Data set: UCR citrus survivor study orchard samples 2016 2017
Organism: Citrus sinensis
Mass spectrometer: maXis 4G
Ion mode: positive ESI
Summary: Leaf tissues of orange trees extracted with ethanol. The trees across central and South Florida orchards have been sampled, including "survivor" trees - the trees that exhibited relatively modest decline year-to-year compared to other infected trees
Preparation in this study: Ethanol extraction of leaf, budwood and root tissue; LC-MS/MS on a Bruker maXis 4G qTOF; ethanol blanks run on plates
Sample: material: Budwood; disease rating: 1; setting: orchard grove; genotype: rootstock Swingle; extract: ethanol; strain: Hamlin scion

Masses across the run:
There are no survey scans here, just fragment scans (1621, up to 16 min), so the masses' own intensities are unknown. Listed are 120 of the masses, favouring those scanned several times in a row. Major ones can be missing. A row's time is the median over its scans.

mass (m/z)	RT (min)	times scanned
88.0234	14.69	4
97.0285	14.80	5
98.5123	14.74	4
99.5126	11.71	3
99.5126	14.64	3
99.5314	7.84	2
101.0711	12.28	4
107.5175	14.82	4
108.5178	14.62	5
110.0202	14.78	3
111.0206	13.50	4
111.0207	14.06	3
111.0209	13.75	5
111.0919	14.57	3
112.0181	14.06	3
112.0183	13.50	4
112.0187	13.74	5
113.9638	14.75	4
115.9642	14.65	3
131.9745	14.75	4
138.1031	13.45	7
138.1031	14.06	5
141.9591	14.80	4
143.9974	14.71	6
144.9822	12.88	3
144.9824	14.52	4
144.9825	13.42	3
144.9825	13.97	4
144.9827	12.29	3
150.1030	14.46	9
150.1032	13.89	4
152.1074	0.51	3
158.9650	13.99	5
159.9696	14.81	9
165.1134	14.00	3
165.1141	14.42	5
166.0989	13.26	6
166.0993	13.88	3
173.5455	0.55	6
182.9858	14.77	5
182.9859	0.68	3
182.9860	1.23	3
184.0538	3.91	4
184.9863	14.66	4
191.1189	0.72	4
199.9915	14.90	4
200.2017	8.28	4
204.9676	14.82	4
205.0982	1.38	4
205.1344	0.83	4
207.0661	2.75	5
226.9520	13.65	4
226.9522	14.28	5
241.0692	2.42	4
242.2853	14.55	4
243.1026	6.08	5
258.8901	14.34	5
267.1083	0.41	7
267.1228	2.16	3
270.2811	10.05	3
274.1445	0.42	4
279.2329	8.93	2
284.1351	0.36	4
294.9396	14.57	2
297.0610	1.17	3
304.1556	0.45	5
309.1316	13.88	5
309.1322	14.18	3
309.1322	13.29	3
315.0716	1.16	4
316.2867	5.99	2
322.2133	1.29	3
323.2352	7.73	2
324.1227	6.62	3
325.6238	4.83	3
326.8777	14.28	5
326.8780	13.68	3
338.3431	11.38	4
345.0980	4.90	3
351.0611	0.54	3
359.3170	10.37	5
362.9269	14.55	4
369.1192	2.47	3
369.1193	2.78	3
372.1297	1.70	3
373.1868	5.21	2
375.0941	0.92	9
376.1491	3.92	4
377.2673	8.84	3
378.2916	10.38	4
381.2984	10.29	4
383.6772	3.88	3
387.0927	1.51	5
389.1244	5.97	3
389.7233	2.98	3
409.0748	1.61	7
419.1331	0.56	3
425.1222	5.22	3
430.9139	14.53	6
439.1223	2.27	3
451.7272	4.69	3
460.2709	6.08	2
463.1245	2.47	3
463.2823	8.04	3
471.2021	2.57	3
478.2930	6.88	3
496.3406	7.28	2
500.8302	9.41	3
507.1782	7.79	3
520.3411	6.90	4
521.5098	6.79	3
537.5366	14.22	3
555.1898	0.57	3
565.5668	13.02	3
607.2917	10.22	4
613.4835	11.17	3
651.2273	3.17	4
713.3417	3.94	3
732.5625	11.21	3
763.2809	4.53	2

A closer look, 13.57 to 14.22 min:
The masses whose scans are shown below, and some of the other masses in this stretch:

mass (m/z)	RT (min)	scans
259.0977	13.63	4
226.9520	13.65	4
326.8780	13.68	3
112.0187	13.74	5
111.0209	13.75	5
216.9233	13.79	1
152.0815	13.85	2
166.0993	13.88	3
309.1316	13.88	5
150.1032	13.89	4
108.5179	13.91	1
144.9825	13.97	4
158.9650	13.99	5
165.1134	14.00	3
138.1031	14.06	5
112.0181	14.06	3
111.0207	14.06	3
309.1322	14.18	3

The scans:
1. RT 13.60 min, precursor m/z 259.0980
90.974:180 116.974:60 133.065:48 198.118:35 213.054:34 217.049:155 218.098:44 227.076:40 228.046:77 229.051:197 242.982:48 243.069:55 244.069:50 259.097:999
Ion formula probably C15H15O4+. This scan alone may not settle the call.

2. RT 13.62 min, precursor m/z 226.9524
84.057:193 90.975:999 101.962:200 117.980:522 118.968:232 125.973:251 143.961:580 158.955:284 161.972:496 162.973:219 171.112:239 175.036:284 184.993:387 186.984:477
Likely salt cluster ion. This scan alone may not settle the call.

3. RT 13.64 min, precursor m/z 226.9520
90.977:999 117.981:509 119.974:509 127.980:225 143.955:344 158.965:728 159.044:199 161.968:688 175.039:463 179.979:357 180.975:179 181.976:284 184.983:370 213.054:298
Likely salt cluster ion. This scan alone may not settle the call.

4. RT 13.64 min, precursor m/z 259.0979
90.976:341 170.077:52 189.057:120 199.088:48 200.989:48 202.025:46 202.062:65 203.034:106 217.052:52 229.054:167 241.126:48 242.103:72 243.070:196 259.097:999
Ion formula probably C15H15O4+. This scan alone may not settle the call.

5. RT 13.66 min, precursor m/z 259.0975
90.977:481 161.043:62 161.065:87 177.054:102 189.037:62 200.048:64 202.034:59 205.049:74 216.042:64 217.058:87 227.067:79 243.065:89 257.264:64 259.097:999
Ion formula C15H15O4+; adduct and structure open. This scan alone may not settle the call.

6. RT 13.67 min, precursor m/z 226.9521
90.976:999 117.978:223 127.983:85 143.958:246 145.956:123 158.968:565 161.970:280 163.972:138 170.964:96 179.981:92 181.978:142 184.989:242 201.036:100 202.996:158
Likely salt cluster ion. This scan alone may not settle the call.

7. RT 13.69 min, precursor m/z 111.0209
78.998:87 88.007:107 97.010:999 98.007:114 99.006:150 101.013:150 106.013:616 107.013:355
Ion formula probably C2H8O3P+. This scan alone may not settle the call.

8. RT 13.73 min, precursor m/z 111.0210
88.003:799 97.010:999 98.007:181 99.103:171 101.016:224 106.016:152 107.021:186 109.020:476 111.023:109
Ion formula probably C2H8O3P+. This scan alone may not settle the call. Much of the strong signal is not assigned to this ion.

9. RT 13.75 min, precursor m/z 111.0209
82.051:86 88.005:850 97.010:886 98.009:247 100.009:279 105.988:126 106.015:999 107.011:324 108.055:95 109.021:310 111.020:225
Ion formula probably C2H8O3P+. This scan alone may not settle the call. Much of the strong signal is not assigned to this ion.

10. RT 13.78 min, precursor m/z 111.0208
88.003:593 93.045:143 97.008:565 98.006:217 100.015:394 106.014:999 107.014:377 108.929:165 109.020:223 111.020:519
Ion formula probably C2H8O3P+. This scan alone may not settle the call.

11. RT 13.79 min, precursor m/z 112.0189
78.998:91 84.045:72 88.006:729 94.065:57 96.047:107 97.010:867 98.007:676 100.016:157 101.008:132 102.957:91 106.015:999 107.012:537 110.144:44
No confident formula. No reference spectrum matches.

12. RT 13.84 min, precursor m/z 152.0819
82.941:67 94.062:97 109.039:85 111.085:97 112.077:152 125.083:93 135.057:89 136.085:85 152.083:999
Ion formula probably C7H10N3O+.

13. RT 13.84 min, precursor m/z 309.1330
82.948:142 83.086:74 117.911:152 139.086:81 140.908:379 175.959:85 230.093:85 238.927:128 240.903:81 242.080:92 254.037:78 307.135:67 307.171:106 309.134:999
By mass alone: 83.086 C6H11+. No confident formula. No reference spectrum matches.

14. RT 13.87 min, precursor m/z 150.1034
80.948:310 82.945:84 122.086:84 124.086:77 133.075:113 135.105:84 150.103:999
Ion formula probably C8H12N3+. This scan alone may not settle the call.

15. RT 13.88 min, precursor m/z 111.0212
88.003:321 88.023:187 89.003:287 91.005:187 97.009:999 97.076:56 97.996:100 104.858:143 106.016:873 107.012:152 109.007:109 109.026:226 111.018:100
Ion formula probably C2H8O3P+. This scan alone may not settle the call. Much of the strong signal is not assigned to this ion.

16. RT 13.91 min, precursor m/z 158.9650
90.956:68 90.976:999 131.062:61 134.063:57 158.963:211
Likely salt cluster ion. This scan alone may not settle the call.

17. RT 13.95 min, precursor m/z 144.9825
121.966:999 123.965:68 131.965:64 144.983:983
Likely inorganic or metal-containing ion.

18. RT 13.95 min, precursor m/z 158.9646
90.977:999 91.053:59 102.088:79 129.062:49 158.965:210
Likely salt cluster ion. This scan alone may not settle the call.

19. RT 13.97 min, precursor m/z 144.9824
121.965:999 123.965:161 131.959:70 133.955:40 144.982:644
Likely inorganic or metal-containing ion.

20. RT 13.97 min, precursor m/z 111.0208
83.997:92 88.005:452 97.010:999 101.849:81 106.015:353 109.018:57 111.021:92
Ion formula probably C2H8O3P+. This scan alone may not settle the call.

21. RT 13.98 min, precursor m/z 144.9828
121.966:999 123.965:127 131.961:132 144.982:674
Likely inorganic or metal-containing ion.

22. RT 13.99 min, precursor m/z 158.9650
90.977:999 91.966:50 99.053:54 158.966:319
Likely salt cluster ion. This scan alone may not settle the call.

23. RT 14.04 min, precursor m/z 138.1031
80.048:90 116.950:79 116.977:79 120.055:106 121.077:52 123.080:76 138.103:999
Ion formula probably C7H12N3+.

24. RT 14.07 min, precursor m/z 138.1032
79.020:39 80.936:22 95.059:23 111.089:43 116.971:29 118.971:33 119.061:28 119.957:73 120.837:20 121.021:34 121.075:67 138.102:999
Ion formula probably C7H12N3+. This scan alone may not settle the call.

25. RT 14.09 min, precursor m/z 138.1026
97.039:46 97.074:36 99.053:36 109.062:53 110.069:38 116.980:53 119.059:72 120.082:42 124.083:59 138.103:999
Ion formula probably C7H12N3+.

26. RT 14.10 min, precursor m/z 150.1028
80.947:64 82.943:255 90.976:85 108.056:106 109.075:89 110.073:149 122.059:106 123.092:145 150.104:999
Ion formula probably C8H12N3+. This scan alone may not settle the call.

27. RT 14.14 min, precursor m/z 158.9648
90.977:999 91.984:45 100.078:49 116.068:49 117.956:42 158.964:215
Likely salt cluster ion. This scan alone may not settle the call.

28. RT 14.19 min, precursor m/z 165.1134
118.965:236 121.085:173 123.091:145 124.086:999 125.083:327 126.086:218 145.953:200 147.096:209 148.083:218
By mass alone: 121.085 C5H13O3+. Formula candidates: C8H13N4+ 0.14. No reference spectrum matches.

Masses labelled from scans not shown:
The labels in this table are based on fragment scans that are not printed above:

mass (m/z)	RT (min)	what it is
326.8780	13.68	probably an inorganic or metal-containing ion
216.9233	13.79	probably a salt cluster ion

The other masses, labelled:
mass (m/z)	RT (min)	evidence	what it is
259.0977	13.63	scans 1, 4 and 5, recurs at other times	tentatively C15H15O4+ (perhaps background, or a peak's tail)
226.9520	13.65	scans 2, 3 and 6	probably a salt cluster ion
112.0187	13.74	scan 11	no label
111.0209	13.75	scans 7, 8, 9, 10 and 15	tentatively C2H8O3P+
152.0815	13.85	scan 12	tentatively C7H10N3O+
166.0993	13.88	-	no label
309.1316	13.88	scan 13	no label
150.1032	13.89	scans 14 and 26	tentatively C8H12N3+
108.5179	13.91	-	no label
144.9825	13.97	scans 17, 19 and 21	probably an inorganic or metal-containing ion
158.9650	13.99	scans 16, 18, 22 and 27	probably a salt cluster ion
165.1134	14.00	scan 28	no label
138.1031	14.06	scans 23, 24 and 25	tentatively C7H12N3+
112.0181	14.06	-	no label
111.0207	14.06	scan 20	tentatively C2H8O3P+
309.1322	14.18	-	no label